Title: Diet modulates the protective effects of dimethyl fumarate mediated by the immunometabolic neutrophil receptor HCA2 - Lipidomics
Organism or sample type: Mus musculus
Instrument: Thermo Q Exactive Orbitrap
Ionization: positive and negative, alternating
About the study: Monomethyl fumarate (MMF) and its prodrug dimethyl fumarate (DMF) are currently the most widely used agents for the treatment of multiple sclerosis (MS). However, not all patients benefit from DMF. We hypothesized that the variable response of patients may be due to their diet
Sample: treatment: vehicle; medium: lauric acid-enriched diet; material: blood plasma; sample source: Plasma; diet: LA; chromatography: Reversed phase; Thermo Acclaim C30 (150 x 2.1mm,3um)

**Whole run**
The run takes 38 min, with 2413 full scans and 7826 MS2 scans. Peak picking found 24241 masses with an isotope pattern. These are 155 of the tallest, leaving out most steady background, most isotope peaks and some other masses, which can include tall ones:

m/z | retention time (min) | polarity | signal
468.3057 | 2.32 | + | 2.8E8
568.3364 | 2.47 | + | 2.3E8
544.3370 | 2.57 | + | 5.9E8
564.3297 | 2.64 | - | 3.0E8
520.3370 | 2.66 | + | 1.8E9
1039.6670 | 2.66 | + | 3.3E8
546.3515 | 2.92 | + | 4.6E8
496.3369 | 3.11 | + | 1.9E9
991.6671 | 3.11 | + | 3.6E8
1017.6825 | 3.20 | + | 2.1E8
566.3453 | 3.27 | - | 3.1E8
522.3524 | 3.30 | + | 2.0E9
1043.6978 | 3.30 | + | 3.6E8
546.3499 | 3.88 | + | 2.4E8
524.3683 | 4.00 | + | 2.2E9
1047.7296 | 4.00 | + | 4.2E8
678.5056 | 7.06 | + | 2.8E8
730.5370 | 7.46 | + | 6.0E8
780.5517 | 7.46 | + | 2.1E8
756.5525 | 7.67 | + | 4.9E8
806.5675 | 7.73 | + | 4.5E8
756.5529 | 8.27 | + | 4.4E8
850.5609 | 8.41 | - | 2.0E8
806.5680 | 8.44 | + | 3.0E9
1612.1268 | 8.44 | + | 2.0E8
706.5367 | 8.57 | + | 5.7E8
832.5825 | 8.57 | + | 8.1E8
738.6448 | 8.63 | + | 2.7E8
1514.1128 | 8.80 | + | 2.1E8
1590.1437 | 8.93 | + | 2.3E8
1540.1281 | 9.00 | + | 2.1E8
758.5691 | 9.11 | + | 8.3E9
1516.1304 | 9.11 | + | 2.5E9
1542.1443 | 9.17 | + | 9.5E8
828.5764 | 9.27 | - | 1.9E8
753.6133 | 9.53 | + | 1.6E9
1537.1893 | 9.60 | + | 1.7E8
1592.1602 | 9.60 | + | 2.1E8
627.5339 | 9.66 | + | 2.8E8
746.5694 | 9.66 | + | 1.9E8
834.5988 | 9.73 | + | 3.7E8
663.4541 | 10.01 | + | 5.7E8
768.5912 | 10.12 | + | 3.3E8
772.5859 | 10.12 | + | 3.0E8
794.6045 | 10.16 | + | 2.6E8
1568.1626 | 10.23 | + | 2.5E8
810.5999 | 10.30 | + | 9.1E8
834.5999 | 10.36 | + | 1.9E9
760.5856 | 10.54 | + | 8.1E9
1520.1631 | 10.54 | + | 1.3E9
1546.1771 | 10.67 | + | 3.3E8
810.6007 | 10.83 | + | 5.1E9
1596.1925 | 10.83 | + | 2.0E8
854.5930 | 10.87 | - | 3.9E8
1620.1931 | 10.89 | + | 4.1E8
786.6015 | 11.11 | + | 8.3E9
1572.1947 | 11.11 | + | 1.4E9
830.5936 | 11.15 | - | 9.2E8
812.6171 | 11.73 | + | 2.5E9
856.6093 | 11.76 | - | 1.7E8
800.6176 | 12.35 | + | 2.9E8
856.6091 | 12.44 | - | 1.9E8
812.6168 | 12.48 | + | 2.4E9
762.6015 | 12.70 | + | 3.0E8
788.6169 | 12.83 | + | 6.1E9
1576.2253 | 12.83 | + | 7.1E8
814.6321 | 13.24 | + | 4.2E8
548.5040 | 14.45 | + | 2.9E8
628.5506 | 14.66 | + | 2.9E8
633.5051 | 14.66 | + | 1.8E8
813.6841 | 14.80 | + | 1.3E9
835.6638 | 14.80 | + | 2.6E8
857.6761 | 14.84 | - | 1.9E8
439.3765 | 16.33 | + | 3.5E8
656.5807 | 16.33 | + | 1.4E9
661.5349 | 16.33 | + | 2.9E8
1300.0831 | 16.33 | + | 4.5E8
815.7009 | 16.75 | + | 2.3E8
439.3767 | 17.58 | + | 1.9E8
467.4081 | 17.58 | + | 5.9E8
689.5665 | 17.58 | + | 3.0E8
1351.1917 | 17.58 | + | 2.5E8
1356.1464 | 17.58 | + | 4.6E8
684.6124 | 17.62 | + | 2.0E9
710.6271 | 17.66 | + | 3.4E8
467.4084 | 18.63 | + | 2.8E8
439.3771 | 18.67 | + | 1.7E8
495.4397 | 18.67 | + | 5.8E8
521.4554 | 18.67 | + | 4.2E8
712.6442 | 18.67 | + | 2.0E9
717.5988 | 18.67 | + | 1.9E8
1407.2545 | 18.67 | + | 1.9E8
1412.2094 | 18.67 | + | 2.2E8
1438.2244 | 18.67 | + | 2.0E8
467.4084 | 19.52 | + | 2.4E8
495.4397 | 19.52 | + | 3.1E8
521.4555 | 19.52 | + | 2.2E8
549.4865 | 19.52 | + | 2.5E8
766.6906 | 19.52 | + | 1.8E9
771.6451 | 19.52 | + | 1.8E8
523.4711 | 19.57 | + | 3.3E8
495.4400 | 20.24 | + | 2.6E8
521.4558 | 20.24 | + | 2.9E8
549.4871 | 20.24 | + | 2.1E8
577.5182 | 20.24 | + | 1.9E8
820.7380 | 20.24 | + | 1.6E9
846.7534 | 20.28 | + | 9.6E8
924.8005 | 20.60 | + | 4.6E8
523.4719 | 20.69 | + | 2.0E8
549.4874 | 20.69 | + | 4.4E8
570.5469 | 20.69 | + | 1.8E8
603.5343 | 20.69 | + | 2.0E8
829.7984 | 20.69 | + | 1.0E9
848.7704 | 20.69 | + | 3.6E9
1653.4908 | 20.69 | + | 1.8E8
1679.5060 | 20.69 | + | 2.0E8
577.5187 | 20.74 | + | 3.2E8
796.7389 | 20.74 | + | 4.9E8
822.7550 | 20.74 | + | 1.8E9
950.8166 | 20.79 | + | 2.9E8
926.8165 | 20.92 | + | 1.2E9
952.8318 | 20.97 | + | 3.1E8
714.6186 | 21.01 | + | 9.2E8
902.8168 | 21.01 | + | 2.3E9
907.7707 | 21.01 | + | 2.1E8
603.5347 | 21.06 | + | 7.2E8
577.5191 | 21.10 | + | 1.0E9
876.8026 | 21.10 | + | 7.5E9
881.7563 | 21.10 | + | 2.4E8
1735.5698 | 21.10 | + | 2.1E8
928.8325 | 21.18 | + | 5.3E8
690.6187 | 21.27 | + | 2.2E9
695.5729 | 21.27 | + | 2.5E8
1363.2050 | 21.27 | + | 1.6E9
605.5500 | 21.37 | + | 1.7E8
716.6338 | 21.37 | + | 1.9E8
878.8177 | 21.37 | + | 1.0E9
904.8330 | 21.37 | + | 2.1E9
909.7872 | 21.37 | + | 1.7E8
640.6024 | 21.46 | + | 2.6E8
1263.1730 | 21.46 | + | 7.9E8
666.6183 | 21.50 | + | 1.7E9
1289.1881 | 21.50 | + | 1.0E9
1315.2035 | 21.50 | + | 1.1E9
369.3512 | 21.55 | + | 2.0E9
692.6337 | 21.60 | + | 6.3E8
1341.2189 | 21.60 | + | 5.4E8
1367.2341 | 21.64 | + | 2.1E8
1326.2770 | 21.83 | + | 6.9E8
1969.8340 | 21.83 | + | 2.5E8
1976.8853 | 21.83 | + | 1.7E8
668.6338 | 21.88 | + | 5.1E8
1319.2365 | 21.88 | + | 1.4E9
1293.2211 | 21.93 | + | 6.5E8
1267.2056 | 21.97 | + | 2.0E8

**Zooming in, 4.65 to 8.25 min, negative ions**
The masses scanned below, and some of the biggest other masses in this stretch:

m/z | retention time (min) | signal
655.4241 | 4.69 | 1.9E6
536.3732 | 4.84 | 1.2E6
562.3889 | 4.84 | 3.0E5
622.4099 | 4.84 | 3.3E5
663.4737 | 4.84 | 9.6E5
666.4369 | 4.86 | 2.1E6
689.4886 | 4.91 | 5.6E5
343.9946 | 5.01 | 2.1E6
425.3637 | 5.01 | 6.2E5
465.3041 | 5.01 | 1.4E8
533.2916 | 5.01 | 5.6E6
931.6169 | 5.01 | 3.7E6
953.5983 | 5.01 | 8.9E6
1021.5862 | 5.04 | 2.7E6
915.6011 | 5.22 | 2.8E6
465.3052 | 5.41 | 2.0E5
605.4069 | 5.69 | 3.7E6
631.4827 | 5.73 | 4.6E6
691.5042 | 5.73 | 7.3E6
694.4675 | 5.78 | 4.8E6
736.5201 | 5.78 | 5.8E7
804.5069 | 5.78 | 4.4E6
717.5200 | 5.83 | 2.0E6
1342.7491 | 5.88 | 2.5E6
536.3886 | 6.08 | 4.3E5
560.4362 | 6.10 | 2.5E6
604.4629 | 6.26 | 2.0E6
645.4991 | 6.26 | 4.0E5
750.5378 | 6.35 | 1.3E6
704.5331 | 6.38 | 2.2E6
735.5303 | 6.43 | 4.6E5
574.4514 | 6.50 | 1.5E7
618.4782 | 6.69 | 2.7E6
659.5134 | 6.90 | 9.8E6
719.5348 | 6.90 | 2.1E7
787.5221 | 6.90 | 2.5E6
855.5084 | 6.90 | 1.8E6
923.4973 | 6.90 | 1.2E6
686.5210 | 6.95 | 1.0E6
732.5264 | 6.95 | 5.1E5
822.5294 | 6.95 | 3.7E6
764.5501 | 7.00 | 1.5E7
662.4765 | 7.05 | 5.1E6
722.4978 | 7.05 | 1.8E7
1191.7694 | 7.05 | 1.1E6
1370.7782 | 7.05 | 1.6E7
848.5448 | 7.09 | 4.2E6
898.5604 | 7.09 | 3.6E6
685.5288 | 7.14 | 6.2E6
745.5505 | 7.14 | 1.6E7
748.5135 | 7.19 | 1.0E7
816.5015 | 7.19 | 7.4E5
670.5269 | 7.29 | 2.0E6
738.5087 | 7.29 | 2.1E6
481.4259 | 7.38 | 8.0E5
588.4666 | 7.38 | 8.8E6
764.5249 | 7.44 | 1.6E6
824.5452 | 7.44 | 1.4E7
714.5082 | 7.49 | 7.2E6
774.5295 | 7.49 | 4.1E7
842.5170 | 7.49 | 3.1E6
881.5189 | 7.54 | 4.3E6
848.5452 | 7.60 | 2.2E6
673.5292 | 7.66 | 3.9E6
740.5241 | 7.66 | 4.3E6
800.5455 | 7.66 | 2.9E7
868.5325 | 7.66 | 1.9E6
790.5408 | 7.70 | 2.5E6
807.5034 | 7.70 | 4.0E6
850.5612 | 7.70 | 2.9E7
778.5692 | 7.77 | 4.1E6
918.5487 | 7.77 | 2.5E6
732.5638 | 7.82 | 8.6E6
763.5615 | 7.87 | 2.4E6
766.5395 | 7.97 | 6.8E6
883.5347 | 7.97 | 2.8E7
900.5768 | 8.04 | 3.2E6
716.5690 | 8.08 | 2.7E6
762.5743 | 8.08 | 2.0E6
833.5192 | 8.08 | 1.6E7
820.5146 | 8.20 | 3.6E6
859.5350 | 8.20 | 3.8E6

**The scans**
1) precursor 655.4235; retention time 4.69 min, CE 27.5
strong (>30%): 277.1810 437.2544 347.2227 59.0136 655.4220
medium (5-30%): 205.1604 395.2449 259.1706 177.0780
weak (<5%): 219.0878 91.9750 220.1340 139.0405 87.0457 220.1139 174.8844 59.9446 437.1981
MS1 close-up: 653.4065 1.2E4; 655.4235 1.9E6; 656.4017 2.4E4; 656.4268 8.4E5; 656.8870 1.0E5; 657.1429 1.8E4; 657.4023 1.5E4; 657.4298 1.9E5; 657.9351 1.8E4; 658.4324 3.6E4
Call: Ion C39H59O8-, likely [M-H]- of C39H60O8; structure open. Likely class: Benzene and substituted derivatives.
Chance of each structure for C39H60O8 [M-H]-: CC(C)(C)c1cc(CCC(=O)OCC(CO)(CO)COC(=O)CCc2cc(C(C)(C)C)c(O)c(C(C)(C)C)c2)cc(C(C)(C)C)c1O (58%); other (42%)
Assigned peaks: 59.0136: C2H3O2-; 177.0780: C7H13O5-; 205.1604: C14H21O-; 219.0878: C9H15O6-; 259.1706: C17H23O2-; 277.1810: C17H25O3-; 347.2227: C21H31O4-; 395.2449: C22H35O6-; 437.2544: C24H37O7-; 655.4220: precursor

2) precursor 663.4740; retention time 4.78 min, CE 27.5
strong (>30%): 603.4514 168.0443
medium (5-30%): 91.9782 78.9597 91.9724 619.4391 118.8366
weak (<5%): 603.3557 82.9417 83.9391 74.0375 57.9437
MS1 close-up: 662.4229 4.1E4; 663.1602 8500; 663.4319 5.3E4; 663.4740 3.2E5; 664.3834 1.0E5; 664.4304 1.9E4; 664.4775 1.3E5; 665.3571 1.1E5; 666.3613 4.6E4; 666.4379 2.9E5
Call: Lipid: SM 28:1;O2 (C33H67N2O6P, [M+HCOO]-). Only the total of carbons and double bonds is known.
Assigned peaks: 78.9597: O3P-; 168.0443: C4H11NO4P-; 603.4514: C32H64N2O6P-; 619.4391: C33H64O8P-

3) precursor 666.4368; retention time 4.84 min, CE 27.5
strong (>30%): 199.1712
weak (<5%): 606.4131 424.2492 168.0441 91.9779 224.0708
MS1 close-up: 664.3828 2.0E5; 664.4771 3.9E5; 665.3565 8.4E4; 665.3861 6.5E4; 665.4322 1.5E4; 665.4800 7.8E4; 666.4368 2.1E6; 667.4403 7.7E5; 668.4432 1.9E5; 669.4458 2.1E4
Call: PC 12:0_12:0, C32H64NO8P, [M+HCOO]-; phosphatidylcholine by its class-specific fragments.
Assigned peaks: 199.1712: C12H23O2-; 606.4131: C31H61NO8P-

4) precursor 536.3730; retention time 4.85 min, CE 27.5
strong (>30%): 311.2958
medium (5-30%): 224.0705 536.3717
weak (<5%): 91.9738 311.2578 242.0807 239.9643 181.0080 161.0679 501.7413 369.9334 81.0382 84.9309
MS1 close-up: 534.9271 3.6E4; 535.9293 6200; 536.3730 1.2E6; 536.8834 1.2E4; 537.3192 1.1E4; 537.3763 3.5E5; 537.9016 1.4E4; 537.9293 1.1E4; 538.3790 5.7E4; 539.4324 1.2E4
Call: Ion C27H55NO7P-, likely [M-H]- of C27H56NO7P; structure open. Likely class: Glycerophospholipids.
Chance of each structure: CCCCCCCCCCCCCCCCCCCC(=O)OCC(O)COP(=O)(O)OCCN(C)C as [M-H]- (48%); CCCCCCCCCCCCCCCCCCOC(=O)CC(O)COP(=O)(O)OCC[N+](C)(C)C as [M-H]- (4%); other (48%)
Assigned peaks: 224.0705: C7H15NO5P-; 311.2958: C20H39O2-; 536.3717: precursor

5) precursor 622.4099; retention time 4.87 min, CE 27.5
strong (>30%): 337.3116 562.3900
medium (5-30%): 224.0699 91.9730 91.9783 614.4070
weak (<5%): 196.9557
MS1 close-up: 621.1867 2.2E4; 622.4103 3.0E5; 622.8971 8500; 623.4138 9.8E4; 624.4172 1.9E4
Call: Level 3: LPC 22:1 | C30H60NO7P | [M+HCOO]-.
Assigned peaks: 224.0699: C7H15NO5P-; 337.3116: C22H41O2-; 562.3900: C29H57NO7P-

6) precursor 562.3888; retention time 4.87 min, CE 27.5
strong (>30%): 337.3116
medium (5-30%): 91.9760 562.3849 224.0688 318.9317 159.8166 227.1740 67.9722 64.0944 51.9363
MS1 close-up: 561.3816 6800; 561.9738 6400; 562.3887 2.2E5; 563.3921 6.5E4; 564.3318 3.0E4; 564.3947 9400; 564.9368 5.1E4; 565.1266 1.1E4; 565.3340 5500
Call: Appears at about the same time as scan 5, whose fragments include this mass, so it may be a piece formed before the scan. Going by this scan only: Best ion formula, uncertain: C29H57NO7P-. This ion alone may not settle the call.
Assigned peaks: 224.0688: C7H15NO5P-; 337.3116: C22H41O2-; 562.3849: precursor

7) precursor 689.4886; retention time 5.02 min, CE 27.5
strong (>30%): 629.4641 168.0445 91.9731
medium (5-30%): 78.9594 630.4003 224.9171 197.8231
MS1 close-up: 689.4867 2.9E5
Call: sphingomyelin; SM 30:2;O2; C35H69N2O6P; [M+HCOO]-.
Assigned peaks: 78.9594: O3P-; 168.0445: C4H11NO4P-; 629.4641: C34H66N2O6P-

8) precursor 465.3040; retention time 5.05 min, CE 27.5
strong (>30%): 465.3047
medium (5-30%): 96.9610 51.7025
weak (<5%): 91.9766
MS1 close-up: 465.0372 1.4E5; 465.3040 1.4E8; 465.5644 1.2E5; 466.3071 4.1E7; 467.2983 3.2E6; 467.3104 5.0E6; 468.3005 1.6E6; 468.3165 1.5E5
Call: [M-H]- of C27H46O4S; probably cholesterol sulfate, CC(C)CCCC(C)C1CCC2C3CC=C4CC(OS(=O)(=O)O)CCC4(C)C3CCC12C or a near isomer. Likely class: Steroids and steroid derivatives.
Chance of each structure for C27H46O4S [M-H]-: cholesterol sulfate, CC(C)CCCC(C)C1CCC2C3CC=C4CC(OS(=O)(=O)O)CCC4(C)C3CCC12C (41%); CC(CCC(C)(C)C)C1CCC2C3CC=C4CC(OS(=O)(=O)O)CCC4(C)C3CCC12C (5%); other (54%)
Assigned peaks: 96.9610: HO4S-; 465.3047: precursor

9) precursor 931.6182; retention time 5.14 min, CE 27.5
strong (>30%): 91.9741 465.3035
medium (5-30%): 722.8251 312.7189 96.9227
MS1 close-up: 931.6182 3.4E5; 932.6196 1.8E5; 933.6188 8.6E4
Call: Appears at about the same time as scan 8, and together they fit one molecule, C27H46O4S, as [M-H]- there and [2M-H]- here. The ion is then C54H91O8S2-.

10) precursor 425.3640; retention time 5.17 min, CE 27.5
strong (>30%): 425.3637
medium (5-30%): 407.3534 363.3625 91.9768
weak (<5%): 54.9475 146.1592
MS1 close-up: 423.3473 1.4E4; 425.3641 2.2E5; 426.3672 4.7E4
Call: A weak lead: FA 26:1;O2, C26H50O4, [M-H]-.
Assigned peaks: 363.3625: C25H47O-; 407.3534: C26H47O3-; 425.3637: precursor

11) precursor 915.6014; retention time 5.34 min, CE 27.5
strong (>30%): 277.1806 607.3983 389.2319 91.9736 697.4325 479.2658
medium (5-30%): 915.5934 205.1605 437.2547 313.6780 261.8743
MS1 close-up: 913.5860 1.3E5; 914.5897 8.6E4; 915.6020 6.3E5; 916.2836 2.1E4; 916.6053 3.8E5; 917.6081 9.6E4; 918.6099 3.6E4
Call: Ion C56H83O10-, likely [M-H]- of C56H84O10; structure open. Likely class: Benzene and substituted derivatives.
Chance of each structure for C56H84O10 [M-H]-: CC(C)(C)c1cc(CCC(=O)OCC(CO)(COC(=O)CCc2cc(C(C)(C)C)c(O)c(C(C)(C)C)c2)COC(=O)CCc2cc(C(C)(C)C)c(O)c(C(C)(C)C)c2)cc(C(C)(C)C)c1O (55%); other (45%)
Assigned peaks: 205.1605: C14H21O-; 277.1806: C17H25O3-; 437.2547: C24H37O7-; 479.2658: C26H39O8-; 607.3983: C38H55O6-; 697.4325: C41H61O9-; 915.5934: precursor

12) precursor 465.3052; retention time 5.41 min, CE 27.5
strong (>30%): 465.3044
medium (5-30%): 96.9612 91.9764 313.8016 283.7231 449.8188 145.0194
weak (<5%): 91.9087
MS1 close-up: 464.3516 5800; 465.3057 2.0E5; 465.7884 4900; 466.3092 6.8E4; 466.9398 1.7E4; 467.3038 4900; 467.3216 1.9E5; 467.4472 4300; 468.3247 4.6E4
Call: Tentatively cholesterol sulfate, CC(C)CCCC(C)C1CCC2C3CC=C4CC(OS(=O)(=O)O)CCC4(C)C3CCC12C or a related isomer (C27H46O4S, [M-H]-).

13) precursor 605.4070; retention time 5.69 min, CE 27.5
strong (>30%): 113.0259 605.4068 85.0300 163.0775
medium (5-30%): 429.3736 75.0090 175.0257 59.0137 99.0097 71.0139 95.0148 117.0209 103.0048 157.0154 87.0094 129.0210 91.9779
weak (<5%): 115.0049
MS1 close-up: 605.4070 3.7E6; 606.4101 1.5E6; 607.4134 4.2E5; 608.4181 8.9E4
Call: Ion formula C35H57O8-; adduct and structure open.
Assigned peaks: 59.0137: C2H3O2-; 71.0139: C3H3O2-; 75.0090: C2H3O3-; 85.0300: C4H5O2-; 87.0094: C3H3O3-; 95.0148: C5H3O2-; 99.0097: C4H3O3-; 103.0048: C3H3O4-; 113.0259: C5H5O3-; 115.0049: C4H3O4-; 117.0209: C4H5O4-; 129.0210: C5H5O4-; 157.0154: C6H5O5-; 163.0775: C10H11O2-; 175.0257: C6H7O6-; 429.3736: C29H49O2-; 605.4068: precursor

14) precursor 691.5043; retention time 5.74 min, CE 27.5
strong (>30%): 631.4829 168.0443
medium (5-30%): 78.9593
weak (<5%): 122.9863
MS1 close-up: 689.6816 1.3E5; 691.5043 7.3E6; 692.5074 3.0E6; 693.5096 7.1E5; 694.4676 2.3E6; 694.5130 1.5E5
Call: Lipid SM 30:1;O2 (C35H71N2O6P, [M+HCOO]-); chains and positions are not fixed.
Assigned peaks: 78.9593: O3P-; 168.0443: C4H11NO4P-; 631.4829: C34H68N2O6P-

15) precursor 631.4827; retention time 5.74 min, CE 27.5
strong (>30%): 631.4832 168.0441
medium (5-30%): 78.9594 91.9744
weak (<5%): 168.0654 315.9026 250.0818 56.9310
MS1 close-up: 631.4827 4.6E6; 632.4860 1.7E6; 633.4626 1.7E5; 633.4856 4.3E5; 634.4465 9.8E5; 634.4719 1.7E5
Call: Comes out with scan 14, which has this ion among its fragments, so it may be a piece formed before the scan. Going by this scan only: Lipid SM 29:1;O2 (C34H69N2O6P, [M-H]-); chains and positions are not fixed.
Assigned peaks: 78.9594: O3P-; 168.0441: C4H11NO4P-; 631.4832: precursor

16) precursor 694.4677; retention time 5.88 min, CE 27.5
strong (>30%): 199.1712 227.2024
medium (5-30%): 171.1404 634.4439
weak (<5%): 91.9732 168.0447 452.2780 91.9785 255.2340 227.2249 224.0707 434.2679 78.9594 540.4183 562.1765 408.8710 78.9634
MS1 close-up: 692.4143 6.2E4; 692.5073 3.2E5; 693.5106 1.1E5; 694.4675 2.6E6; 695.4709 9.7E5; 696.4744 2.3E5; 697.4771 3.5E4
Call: PC 12:0_14:0, C34H68NO8P, [M+HCOO]-; phosphatidylcholine by its class-specific fragments. The spectrum gives chain length, not branching or attachment site.
Assigned peaks: 171.1404: C10H19O2-; 199.1712: C12H23O2-; 227.2024: C14H27O2-; 634.4439: C33H65NO8P-

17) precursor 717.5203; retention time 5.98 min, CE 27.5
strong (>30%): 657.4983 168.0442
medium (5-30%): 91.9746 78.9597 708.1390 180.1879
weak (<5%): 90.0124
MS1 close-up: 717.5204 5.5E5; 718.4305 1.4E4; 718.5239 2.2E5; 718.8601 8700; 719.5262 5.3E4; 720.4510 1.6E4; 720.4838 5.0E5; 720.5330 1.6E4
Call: Fragments are those of a sphingomyelin. Mass fits SM 32:2;O2, C37H73N2O6P, as [M+HCOO]-.
Assigned peaks: 78.9597: O3P-; 168.0442: C4H11NO4P-; 657.4983: C36H70N2O6P-

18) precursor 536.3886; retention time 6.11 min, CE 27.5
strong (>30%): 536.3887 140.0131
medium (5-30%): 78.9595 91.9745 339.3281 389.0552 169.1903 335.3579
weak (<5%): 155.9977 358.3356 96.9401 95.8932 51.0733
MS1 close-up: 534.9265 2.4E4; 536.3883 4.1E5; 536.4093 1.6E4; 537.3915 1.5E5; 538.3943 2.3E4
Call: Formula candidates: C31H55NO4P- 0.10.

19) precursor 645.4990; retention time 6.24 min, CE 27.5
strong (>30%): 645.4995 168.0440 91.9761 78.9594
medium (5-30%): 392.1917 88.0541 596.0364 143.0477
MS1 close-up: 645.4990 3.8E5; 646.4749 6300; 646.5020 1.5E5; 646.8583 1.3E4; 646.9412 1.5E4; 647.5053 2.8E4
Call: Ion C35H70N2O6P-, likely [M-H]- of C35H71N2O6P; structure open. Likely class: Sphingolipids.
Assigned peaks: 78.9594: O3P-; 168.0440: C4H11NO4P-; 645.4995: precursor

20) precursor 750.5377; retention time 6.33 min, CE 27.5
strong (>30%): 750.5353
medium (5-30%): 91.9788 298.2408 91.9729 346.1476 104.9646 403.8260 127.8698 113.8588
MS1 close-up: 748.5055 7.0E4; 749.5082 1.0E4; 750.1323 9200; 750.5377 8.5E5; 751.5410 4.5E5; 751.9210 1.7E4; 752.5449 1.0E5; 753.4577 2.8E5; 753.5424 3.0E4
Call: Best ion formula, uncertain: C39H76NO12-. This ion alone may not settle the call.

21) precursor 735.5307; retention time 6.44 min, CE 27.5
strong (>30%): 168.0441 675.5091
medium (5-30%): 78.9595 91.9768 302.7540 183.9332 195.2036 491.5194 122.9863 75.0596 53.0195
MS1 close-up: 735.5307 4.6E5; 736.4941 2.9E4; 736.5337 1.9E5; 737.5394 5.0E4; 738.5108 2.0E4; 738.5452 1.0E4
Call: Ion C38H76N2O9P-, likely [M+HCOO]- of C37H75N2O7P; structure open.
Assigned peaks: 78.9595: O3P-; 122.9863: C2H4O4P-; 168.0441: C4H11NO4P-; 491.5194: C34H67O-; 675.5091: C36H72N2O7P-

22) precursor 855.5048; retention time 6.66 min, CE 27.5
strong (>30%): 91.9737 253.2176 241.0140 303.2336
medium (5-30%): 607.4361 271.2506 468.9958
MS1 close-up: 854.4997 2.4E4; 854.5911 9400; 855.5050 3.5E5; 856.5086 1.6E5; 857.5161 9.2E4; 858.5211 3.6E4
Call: Level 3: PI 16:1_20:4 | C45H77O13P | [M-H]-.
Assigned peaks: 253.2176: C16H29O2-; 303.2336: C20H31O2-

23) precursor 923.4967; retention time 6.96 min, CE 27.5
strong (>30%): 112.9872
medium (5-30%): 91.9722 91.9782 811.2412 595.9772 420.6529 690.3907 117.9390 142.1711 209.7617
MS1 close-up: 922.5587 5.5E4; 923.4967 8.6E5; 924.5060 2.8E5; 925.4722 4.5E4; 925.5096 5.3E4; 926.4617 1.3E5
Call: This mass peaks at the same time as that of scan 22, and together they fit one molecule, C45H77O13P, as [M-H]- there and [M-H+HCOONa]- here. A weak lead: PI 36:5, C45H77O13P, [M-H+HCOONa]-. This ion alone may not settle the call.

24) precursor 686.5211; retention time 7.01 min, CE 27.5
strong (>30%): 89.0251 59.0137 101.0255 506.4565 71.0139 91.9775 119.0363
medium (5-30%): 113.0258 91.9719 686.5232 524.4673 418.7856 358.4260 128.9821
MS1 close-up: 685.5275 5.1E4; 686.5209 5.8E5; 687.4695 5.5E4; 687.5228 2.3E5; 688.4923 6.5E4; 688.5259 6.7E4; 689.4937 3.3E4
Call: Lipid HexCer 32:1;O3 (C38H73NO9, [M-H]-); chains and positions are not fixed.
Assigned peaks: 59.0137: C2H3O2-; 71.0139: C3H3O2-; 89.0251: C3H5O3-; 101.0255: C4H5O3-; 113.0258: C5H5O3-; 119.0363: C4H7O4-; 128.9821: C4HO5-; 506.4565: C32H60NO3-; 524.4673: C32H62NO4-; 686.5232: precursor

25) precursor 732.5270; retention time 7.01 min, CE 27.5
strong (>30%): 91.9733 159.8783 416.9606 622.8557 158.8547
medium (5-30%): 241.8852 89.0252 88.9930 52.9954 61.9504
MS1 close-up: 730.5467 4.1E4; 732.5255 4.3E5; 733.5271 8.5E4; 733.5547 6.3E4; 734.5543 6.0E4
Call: Appears at about the same time as scan 24, and the two masses fit one molecule, C38H73NO9, as [M-H]- there and [M+HCOO]- here. That would make the ion C39H74NO11-.

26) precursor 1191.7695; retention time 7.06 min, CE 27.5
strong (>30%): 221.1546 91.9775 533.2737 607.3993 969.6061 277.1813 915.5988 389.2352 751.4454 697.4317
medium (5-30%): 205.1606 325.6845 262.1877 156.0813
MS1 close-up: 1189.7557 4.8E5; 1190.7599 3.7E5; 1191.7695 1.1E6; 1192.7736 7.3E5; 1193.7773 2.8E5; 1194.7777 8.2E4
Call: Best ion formula, uncertain: C73H107O13-.
Assigned peaks: 205.1606: C14H21O-; 221.1546: C14H21O2-; 277.1813: C17H25O3-; 389.2352: C23H33O5-; 751.4454: C44H63O10-; 915.5988: C56H83O10-; 969.6061: C59H85O11-

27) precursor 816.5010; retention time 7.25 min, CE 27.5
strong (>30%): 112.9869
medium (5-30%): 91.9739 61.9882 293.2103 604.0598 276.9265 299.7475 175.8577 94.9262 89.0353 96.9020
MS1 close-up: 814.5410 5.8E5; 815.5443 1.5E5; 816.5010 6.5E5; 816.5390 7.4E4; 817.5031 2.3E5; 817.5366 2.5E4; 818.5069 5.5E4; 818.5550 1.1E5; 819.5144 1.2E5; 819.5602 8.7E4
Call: Best ion formula, uncertain: C40H76NNaO12P-. This ion alone may not settle the call.
Assigned peaks: 112.9869: C2H2NaO4-; 293.2103: C16H30NaO3-

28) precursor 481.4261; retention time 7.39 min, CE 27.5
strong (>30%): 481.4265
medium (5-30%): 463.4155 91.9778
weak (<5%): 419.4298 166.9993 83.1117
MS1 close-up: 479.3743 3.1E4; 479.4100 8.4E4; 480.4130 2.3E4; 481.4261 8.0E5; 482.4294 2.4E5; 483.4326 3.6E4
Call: Ion formula C30H57O4-; adduct and structure open. Likely class: Fatty Acyls.
Chance of each structure for C30H58O4 [M-H]-: Equisetolic acid, O=C(O)CCCCCCCCCCCCCCCCCCCCCCCCCCCCC(=O)O (24%); 2-ethyl-2,3-dihexylhexadecanedioic acid, CCCCCCC(CCCCCCCCCCCCC(=O)O)C(CC)(CCCCCC)C(=O)O (8%); 4-ethyl-2,2-dihexylhexadecanedioic acid, CCCCCCC(CCCCCC)(CC(CC)CCCCCCCCCCCC(=O)O)C(=O)O (5%); 13,14-Dimethyloctacosanedioic acid, CC(CCCCCCCCCCCCCC(=O)O)C(C)CCCCCCCCCCCC(=O)O (5%); other (58%)
Assigned peaks: 419.4298: C29H55O-; 463.4155: C30H55O3-; 481.4265: precursor

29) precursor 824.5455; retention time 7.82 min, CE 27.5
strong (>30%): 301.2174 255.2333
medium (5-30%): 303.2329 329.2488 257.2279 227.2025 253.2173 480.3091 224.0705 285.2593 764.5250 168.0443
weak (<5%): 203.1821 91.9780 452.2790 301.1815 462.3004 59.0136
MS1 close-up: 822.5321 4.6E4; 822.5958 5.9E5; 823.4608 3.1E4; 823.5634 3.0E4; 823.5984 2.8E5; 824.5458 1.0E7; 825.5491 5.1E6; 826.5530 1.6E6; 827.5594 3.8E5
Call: Lipid: PC 16:0_20:5 (C44H78NO8P, [M+HCOO]-).
Assigned peaks: 168.0443: C4H11NO4P-; 224.0705: C7H15NO5P-; 227.2025: C14H27O2-; 253.2173: C16H29O2-; 255.2333: C16H31O2-; 257.2279: C19H29-; 285.2593: C21H33-; 301.2174: C20H29O2-; 303.2329: C20H31O2-; 329.2488: C22H33O2-; 480.3091: C23H47NO7P-; 764.5250: C43H75NO8P-

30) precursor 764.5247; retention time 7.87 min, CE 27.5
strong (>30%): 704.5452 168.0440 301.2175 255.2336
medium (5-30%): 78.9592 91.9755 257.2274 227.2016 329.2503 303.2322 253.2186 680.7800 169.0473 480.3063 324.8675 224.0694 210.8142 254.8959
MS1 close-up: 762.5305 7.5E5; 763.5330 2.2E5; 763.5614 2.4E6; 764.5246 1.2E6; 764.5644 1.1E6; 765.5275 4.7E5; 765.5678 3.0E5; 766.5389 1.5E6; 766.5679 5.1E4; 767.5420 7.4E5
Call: Ion C43H75NO8P-, likely [M-H]- of C43H76NO8P; structure open. Likely class: Glycerophospholipids.
Assigned peaks: 78.9592: O3P-; 168.0440: C4H11NO4P-; 224.0694: C7H15NO5P-; 227.2016: C14H27O2-; 253.2186: C16H29O2-; 255.2336: C16H31O2-; 257.2274: C19H29-; 301.2175: C20H29O2-; 303.2322: C20H31O2-; 329.2503: C22H33O2-

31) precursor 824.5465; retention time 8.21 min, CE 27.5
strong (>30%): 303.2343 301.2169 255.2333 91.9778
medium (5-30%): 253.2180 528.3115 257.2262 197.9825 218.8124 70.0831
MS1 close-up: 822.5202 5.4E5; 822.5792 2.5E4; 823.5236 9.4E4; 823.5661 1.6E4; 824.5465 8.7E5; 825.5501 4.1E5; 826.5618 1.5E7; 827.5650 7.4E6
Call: Lipid PC 36:5 (C44H78NO8P, [M+HCOO]-); chains and positions are not fixed.
Assigned peaks: 197.9825: C3H5NO7P-; 253.2180: C16H29O2-; 255.2333: C16H31O2-; 257.2262: C19H29-; 301.2169: C20H29O2-; 303.2343: C20H31O2-; 528.3115: C27H47NO7P-

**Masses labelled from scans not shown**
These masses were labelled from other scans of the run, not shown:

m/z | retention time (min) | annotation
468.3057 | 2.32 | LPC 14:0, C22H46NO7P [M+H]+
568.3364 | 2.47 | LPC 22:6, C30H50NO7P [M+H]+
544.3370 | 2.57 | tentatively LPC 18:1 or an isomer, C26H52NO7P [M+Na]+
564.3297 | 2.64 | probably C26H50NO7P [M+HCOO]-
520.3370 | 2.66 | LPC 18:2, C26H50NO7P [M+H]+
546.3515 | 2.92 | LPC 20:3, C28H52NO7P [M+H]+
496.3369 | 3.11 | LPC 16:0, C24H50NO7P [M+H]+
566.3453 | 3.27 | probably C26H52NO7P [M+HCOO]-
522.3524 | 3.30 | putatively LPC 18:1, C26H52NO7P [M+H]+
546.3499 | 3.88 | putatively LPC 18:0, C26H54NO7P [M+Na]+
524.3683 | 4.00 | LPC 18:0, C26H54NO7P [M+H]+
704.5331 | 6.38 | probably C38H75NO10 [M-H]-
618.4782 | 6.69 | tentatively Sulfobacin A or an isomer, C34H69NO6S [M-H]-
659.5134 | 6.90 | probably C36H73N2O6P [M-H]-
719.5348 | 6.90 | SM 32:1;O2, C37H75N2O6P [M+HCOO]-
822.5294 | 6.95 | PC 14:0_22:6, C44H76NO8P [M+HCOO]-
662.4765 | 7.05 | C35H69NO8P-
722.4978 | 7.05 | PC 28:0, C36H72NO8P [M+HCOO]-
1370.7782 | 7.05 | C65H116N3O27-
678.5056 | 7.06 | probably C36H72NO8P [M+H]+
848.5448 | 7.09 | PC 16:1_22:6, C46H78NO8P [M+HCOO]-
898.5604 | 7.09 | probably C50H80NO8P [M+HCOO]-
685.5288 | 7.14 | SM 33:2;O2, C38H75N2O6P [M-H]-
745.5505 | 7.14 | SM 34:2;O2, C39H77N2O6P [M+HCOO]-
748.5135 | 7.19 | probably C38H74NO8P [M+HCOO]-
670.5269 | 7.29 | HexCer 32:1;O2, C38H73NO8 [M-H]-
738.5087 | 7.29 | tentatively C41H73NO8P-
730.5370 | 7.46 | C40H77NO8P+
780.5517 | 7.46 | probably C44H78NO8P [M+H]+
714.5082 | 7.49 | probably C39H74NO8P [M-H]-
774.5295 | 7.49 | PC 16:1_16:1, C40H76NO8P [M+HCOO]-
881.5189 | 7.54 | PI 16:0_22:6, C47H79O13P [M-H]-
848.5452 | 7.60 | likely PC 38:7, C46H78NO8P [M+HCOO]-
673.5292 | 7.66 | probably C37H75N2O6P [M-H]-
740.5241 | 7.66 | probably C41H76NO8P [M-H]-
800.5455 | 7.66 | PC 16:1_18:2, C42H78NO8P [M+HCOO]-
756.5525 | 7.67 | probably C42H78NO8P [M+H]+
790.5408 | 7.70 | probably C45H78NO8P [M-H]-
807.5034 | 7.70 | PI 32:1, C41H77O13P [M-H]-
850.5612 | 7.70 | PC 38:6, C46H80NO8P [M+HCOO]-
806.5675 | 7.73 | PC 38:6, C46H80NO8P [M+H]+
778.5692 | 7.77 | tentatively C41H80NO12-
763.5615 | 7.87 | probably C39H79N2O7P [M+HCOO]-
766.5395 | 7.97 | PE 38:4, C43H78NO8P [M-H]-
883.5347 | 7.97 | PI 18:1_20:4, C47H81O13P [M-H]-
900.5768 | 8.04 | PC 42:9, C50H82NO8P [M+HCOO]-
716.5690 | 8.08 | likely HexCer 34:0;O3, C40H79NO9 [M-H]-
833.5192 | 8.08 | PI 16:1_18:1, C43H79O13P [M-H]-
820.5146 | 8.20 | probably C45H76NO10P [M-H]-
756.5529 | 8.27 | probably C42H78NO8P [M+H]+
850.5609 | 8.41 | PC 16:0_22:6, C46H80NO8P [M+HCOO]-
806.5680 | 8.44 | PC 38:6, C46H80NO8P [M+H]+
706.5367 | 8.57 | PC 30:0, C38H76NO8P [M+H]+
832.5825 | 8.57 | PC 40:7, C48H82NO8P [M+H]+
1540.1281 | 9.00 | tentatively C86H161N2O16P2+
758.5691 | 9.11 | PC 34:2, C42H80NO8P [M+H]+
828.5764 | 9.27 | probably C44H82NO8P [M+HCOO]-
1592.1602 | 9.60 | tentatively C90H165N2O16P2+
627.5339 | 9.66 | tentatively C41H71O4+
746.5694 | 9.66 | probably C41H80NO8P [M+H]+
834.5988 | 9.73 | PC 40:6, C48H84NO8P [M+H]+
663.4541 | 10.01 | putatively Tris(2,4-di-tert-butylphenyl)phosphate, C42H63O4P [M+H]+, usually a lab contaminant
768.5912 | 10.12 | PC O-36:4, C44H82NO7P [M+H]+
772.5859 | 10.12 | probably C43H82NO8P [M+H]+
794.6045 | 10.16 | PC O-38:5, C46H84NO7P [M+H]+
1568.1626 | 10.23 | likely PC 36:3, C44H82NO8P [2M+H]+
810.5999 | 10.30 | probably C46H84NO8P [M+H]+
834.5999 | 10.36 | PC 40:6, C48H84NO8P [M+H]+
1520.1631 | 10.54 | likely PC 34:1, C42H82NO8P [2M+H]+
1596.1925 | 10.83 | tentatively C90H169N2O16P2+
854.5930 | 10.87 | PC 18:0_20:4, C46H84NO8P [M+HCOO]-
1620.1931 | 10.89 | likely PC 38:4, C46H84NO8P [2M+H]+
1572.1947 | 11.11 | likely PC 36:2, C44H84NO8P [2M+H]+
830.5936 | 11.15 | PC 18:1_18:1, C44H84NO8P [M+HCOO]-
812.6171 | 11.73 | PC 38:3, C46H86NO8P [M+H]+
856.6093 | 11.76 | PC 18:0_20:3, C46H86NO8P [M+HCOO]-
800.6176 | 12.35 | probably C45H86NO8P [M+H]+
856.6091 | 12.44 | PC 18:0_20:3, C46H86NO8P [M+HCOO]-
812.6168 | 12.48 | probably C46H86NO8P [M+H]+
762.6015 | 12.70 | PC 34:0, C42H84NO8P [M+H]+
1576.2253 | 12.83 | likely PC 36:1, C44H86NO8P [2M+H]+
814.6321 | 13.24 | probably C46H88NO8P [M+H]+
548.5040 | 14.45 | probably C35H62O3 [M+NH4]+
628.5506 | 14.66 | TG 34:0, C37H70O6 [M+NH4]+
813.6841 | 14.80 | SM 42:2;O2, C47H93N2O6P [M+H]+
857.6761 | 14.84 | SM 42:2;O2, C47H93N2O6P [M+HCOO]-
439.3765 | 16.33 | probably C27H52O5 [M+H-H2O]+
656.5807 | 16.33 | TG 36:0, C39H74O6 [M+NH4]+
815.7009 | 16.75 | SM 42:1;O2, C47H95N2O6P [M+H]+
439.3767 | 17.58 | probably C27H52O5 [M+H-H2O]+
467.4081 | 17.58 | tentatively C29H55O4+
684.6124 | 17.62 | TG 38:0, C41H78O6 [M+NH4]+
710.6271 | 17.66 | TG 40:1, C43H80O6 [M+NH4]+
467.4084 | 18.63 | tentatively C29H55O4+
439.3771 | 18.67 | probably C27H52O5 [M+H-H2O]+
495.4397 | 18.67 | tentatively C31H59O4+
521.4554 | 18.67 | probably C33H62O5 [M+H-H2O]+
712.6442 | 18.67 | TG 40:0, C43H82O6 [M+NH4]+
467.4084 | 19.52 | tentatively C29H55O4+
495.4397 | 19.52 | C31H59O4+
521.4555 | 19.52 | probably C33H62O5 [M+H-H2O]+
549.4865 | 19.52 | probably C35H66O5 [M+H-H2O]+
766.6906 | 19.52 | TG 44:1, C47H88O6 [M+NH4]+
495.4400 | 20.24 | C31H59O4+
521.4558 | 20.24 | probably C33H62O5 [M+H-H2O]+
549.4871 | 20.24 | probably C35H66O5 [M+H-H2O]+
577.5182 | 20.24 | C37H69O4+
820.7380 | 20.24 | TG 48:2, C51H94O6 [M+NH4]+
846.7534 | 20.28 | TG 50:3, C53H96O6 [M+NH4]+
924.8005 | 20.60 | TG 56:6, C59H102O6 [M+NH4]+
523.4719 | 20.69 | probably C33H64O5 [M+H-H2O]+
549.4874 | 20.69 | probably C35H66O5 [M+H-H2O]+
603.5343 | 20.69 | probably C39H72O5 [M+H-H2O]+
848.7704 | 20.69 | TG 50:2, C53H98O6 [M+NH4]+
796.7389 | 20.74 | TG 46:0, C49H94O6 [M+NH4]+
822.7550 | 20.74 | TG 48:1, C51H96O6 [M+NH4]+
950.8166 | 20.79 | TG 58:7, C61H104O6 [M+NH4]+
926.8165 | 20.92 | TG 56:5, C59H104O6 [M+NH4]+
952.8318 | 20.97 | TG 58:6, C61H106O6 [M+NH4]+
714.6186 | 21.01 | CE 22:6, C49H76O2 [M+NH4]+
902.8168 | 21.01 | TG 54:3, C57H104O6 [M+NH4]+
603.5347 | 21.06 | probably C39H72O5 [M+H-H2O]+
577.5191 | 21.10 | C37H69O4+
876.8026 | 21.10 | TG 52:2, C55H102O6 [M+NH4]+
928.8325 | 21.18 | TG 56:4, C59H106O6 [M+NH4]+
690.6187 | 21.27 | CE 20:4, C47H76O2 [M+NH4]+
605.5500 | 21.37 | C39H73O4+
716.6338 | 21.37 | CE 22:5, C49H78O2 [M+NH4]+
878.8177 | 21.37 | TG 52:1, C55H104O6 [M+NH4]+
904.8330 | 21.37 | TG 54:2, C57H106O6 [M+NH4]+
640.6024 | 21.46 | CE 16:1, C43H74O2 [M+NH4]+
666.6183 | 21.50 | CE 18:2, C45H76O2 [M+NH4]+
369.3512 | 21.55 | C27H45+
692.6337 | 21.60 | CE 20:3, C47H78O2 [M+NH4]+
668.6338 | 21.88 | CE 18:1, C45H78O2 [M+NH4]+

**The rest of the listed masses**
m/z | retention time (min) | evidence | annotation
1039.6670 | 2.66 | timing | probably [2M+H]+ of the molecule that gives 520.3370 (LPC 18:2)
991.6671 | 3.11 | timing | probably [2M+H]+ of the molecule that gives 496.3369 (LPC 16:0)
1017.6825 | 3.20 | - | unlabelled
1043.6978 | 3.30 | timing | probably [2M+H]+ of the molecule that gives 522.3524 (putatively LPC 18:1)
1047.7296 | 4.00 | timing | probably [2M+H]+ of the molecule that gives 524.3683 (LPC 18:0)
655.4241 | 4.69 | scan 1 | probably C39H60O8 [M-H]-
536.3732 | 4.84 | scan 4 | probably C27H56NO7P [M-H]-
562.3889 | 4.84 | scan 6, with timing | C29H57NO7P-, probably an in-source fragment of the molecule that gives 622.4099 (LPC 22:1)
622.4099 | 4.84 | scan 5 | LPC 22:1, C30H60NO7P [M+HCOO]-
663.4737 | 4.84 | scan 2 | SM 28:1;O2, C33H67N2O6P [M+HCOO]-
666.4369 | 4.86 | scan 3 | PC 12:0_12:0, C32H64NO8P [M+HCOO]-
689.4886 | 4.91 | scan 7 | SM 30:2;O2, C35H69N2O6P [M+HCOO]-
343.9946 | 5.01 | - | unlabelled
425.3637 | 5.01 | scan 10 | tentatively FA 26:1;O2, C26H50O4 [M-H]-
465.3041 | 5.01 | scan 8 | likely cholesterol sulfate or an isomer, C27H46O4S [M-H]-
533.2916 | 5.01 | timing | probably [M-H+HCOONa]- of the molecule that gives 465.3041 (likely cholesterol sulfate or an isomer)
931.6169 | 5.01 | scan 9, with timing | probably [2M-H]- of the molecule that gives 465.3041 (likely cholesterol sulfate or an isomer)
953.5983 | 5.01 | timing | probably [2M+Na-2H]- of the molecule that gives 465.3041 (likely cholesterol sulfate or an isomer)
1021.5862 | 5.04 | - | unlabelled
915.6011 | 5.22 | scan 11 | probably C56H84O10 [M-H]-
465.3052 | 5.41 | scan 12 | tentatively cholesterol sulfate or an isomer, C27H46O4S [M-H]-
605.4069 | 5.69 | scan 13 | C35H57O8-
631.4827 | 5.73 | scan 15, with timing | SM 29:1;O2, C34H69N2O6P [M-H]-, though it may just be an in-source fragment of the molecule that gives 691.5042 (SM 30:1;O2)
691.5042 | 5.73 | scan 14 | SM 30:1;O2, C35H71N2O6P [M+HCOO]-
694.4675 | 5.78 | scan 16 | PC 12:0_14:0, C34H68NO8P [M+HCOO]-
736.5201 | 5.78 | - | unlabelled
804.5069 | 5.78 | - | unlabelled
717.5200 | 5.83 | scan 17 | SM 32:2;O2, C37H73N2O6P [M+HCOO]-
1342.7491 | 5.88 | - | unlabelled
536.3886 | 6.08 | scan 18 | unlabelled
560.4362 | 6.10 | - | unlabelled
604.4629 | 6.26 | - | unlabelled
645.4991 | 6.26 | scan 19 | probably C35H71N2O6P [M-H]-
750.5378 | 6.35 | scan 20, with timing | probably [M+HCOO]- of the molecule that gives 704.5331 (C38H75NO10)
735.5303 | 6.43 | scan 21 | probably C37H75N2O7P [M+HCOO]-
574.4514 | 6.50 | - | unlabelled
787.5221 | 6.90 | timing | probably [M+HCOO+HCOONa]- of the molecule that gives 719.5348 (SM 32:1;O2)
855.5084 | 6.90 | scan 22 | PI 16:1_20:4, C45H77O13P [M-H]-
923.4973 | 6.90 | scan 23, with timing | probably [M-H+HCOONa]- of the molecule that gives 855.5084 (PI 16:1_20:4)
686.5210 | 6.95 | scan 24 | HexCer 32:1;O3, C38H73NO9 [M-H]-
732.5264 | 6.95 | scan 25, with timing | probably [M+HCOO]- of the molecule that gives 686.5210 (HexCer 32:1;O3)
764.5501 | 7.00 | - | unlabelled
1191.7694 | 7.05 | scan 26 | tentatively C73H107O13-
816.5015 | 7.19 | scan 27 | tentatively C40H76NNaO12P-
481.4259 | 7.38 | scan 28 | C30H57O4-
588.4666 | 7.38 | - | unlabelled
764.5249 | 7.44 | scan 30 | probably C43H76NO8P [M-H]-
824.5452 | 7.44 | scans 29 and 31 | PC 16:0_20:5, C44H78NO8P [M+HCOO]-
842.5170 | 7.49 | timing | probably [M+HCOO+HCOONa]- of the molecule that gives 774.5295 (PC 16:1_16:1)
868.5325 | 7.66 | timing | probably [M+HCOO+HCOONa]- of the molecule that gives 800.5455 (PC 16:1_18:2)
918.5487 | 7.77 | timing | probably [M+HCOO+HCOONa]- of the molecule that gives 850.5612 (PC 38:6)
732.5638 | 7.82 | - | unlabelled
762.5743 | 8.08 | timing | probably [M+HCOO]- of the molecule that gives 716.5690 (likely HexCer 34:0;O3)
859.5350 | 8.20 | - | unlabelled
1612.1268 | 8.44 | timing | probably [2M+H]+ of the molecule that gives 806.5680 (PC 38:6)
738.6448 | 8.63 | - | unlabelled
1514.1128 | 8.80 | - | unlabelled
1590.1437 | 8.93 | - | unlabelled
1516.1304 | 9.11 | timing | probably [2M+H]+ of the molecule that gives 758.5691 (PC 34:2)
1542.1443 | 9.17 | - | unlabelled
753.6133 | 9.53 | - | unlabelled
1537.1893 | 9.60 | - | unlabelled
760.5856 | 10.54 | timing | probably [M+H]+ of the molecule that gives 1520.1631 (likely PC 34:1)
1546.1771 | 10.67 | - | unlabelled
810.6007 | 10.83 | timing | probably [M+H]+ of the molecule that gives 1620.1931 (likely PC 38:4)
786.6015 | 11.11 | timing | probably [M+H]+ of the molecule that gives 1572.1947 (likely PC 36:2)
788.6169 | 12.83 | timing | probably [M+H]+ of the molecule that gives 1576.2253 (likely PC 36:1)
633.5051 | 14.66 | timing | probably [M+Na]+ of the molecule that gives 628.5506 (TG 34:0)
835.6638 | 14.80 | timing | probably [M+Na]+ of the molecule that gives 813.6841 (SM 42:2;O2)
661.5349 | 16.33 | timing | probably [M+Na]+ of the molecule that gives 656.5807 (TG 36:0)
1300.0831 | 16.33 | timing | probably [2M+Na]+ of the molecule that gives 656.5807 (TG 36:0)
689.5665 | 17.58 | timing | probably [M+Na]+ of the molecule that gives 684.6124 (TG 38:0)
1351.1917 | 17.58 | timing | probably [2M+NH4]+ of the molecule that gives 684.6124 (TG 38:0)
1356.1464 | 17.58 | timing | probably [2M+Na]+ of the molecule that gives 684.6124 (TG 38:0)
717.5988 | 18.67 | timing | probably [M+Na]+ of the molecule that gives 712.6442 (TG 40:0)
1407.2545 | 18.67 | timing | probably [2M+NH4]+ of the molecule that gives 712.6442 (TG 40:0)
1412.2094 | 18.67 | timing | probably [2M+Na]+ of the molecule that gives 712.6442 (TG 40:0)
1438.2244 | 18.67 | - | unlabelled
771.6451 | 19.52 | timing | probably [M+Na]+ of the molecule that gives 766.6906 (TG 44:1)
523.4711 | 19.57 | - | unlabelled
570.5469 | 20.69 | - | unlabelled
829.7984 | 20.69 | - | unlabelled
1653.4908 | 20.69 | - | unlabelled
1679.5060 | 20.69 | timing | probably [2M+NH4]+ of the molecule that gives 848.7704 (TG 50:2)
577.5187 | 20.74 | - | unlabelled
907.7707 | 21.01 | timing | probably [M+Na]+ of the molecule that gives 902.8168 (TG 54:3)
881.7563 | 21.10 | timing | probably [M+Na]+ of the molecule that gives 876.8026 (TG 52:2)
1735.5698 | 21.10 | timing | probably [2M+NH4]+ of the molecule that gives 876.8026 (TG 52:2)
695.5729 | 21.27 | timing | probably [M+Na]+ of the molecule that gives 690.6187 (CE 20:4)
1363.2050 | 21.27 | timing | probably [2M+NH4]+ of the molecule that gives 690.6187 (CE 20:4)
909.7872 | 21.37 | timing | probably [M+Na]+ of the molecule that gives 904.8330 (TG 54:2)
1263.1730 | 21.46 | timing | probably [2M+NH4]+ of the molecule that gives 640.6024 (CE 16:1)
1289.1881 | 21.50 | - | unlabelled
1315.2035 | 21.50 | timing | probably [2M+NH4]+ of the molecule that gives 666.6183 (CE 18:2)
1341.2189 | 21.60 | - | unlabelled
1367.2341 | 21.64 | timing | probably [2M+NH4]+ of the molecule that gives 692.6337 (CE 20:3)
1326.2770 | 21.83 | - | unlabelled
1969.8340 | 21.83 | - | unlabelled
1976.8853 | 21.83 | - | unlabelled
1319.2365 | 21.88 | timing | probably [2M+NH4]+ of the molecule that gives 668.6338 (CE 18:1)
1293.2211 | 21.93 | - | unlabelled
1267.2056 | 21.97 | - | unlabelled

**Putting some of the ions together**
- At 2.66 min, 2 masses probably come from one molecule, LPC 18:2 (C26H50NO7P): 520.3370 [M+H]+ and 1039.6670 [2M+H]+.
- At 3.11 min, 2 masses probably come from one molecule, LPC 16:0 (C24H50NO7P): 496.3369 [M+H]+ and 991.6671 [2M+H]+.
- At 3.30 min, 2 masses probably come from one molecule, putatively LPC 18:1 (C26H52NO7P): 522.3524 [M+H]+ and 1043.6978 [2M+H]+.
- At 4.00 min, 2 masses probably come from one molecule, LPC 18:0 (C26H54NO7P): 524.3683 [M+H]+ and 1047.7296 [2M+H]+.
- At 4.84 min, 2 masses probably come from one molecule, LPC 22:1 (C30H60NO7P): 622.4099 [M+HCOO]- and 562.3889 fragment.
- At 5.01 min, 4 masses probably come from one molecule, likely cholesterol sulfate or an isomer (C27H46O4S): 465.3041 [M-H]-, 533.2916 [M-H+HCOONa]-, 931.6169 [2M-H]- and 953.5983 [2M+Na-2H]-.
- At 6.38 min, 2 masses probably come from one molecule, C38H75NO10: 704.5331 [M-H]- and 750.5378 [M+HCOO]-.
- At 6.90 min, 2 masses probably come from one molecule, PI 16:1_20:4 (C45H77O13P): 855.5084 [M-H]- and 923.4973 [M-H+HCOONa]-.
- At 6.90 min, 2 masses probably come from one molecule, SM 32:1;O2 (C37H75N2O6P): 719.5348 [M+HCOO]- and 787.5221 [M+HCOO+HCOONa]-.
- At 6.95 min, 2 masses probably come from one molecule, HexCer 32:1;O3 (C38H73NO9): 686.5210 [M-H]- and 732.5264 [M+HCOO]-.
- At 7.49 min, 2 masses probably come from one molecule, PC 16:1_16:1 (C40H76NO8P): 774.5295 [M+HCOO]- and 842.5170 [M+HCOO+HCOONa]-.
- At 7.66 min, 2 masses probably come from one molecule, PC 16:1_18:2 (C42H78NO8P): 800.5455 [M+HCOO]- and 868.5325 [M+HCOO+HCOONa]-.
- At 7.70 min, 2 masses probably come from one molecule, PC 38:6 (C46H80NO8P): 850.5612 [M+HCOO]- and 918.5487 [M+HCOO+HCOONa]-.
- At 8.08 min, 2 masses probably come from one molecule, likely HexCer 34:0;O3 (C40H79NO9): 716.5690 [M-H]- and 762.5743 [M+HCOO]-.
- At 8.44 min, 2 masses probably come from one molecule, PC 38:6 (C46H80NO8P): 806.5680 [M+H]+ and 1612.1268 [2M+H]+.
- At 9.11 min, 2 masses probably come from one molecule, PC 34:2 (C42H80NO8P): 758.5691 [M+H]+ and 1516.1304 [2M+H]+.
- At 10.54 min, 2 masses probably come from one molecule, likely PC 34:1 (C42H82NO8P): 1520.1631 [2M+H]+ and 760.5856 [M+H]+.
- At 10.89 min, 2 masses probably come from one molecule, likely PC 38:4 (C46H84NO8P): 1620.1931 [2M+H]+ and 810.6007 [M+H]+.
- At 11.11 min, 2 masses probably come from one molecule, likely PC 36:2 (C44H84NO8P): 1572.1947 [2M+H]+ and 786.6015 [M+H]+.
- At 12.83 min, 2 masses probably come from one molecule, likely PC 36:1 (C44H86NO8P): 1576.2253 [2M+H]+ and 788.6169 [M+H]+.
- At 14.66 min, 2 masses probably come from one molecule, TG 34:0 (C37H70O6): 628.5506 [M+NH4]+ and 633.5051 [M+Na]+.
- At 14.80 min, 2 masses probably come from one molecule, SM 42:2;O2 (C47H93N2O6P): 813.6841 [M+H]+ and 835.6638 [M+Na]+.
- At 16.33 min, 3 masses probably come from one molecule, TG 36:0 (C39H74O6): 656.5807 [M+NH4]+, 661.5349 [M+Na]+ and 1300.0831 [2M+Na]+.
- At 17.62 min, 4 masses probably come from one molecule, TG 38:0 (C41H78O6): 684.6124 [M+NH4]+, 689.5665 [M+Na]+, 1356.1464 [2M+Na]+ and 1351.1917 [2M+NH4]+.
- At 18.67 min, 4 masses probably come from one molecule, TG 40:0 (C43H82O6): 712.6442 [M+NH4]+, 717.5988 [M+Na]+, 1412.2094 [2M+Na]+ and 1407.2545 [2M+NH4]+.
- At 19.52 min, 2 masses probably come from one molecule, TG 44:1 (C47H88O6): 766.6906 [M+NH4]+ and 771.6451 [M+Na]+.
- At 20.69 min, 2 masses probably come from one molecule, TG 50:2 (C53H98O6): 848.7704 [M+NH4]+ and 1679.5060 [2M+NH4]+.
- At 21.01 min, 2 masses probably come from one molecule, TG 54:3 (C57H104O6): 902.8168 [M+NH4]+ and 907.7707 [M+Na]+.
- At 21.10 min, 3 masses probably come from one molecule, TG 52:2 (C55H102O6): 876.8026 [M+NH4]+, 881.7563 [M+Na]+ and 1735.5698 [2M+NH4]+.
- At 21.27 min, 3 masses probably come from one molecule, CE 20:4 (C47H76O2): 690.6187 [M+NH4]+, 695.5729 [M+Na]+ and 1363.2050 [2M+NH4]+.
- At 21.37 min, 2 masses probably come from one molecule, TG 54:2 (C57H106O6): 904.8330 [M+NH4]+ and 909.7872 [M+Na]+.
- At 21.46 min, 2 masses probably come from one molecule, CE 16:1 (C43H74O2): 640.6024 [M+NH4]+ and 1263.1730 [2M+NH4]+.
- At 21.50 min, 2 masses probably come from one molecule, CE 18:2 (C45H76O2): 666.6183 [M+NH4]+ and 1315.2035 [2M+NH4]+.
- At 21.60 min, 2 masses probably come from one molecule, CE 20:3 (C47H78O2): 692.6337 [M+NH4]+ and 1367.2341 [2M+NH4]+.
- At 21.88 min, 2 masses probably come from one molecule, CE 18:1 (C45H78O2): 668.6338 [M+NH4]+ and 1319.2365 [2M+NH4]+.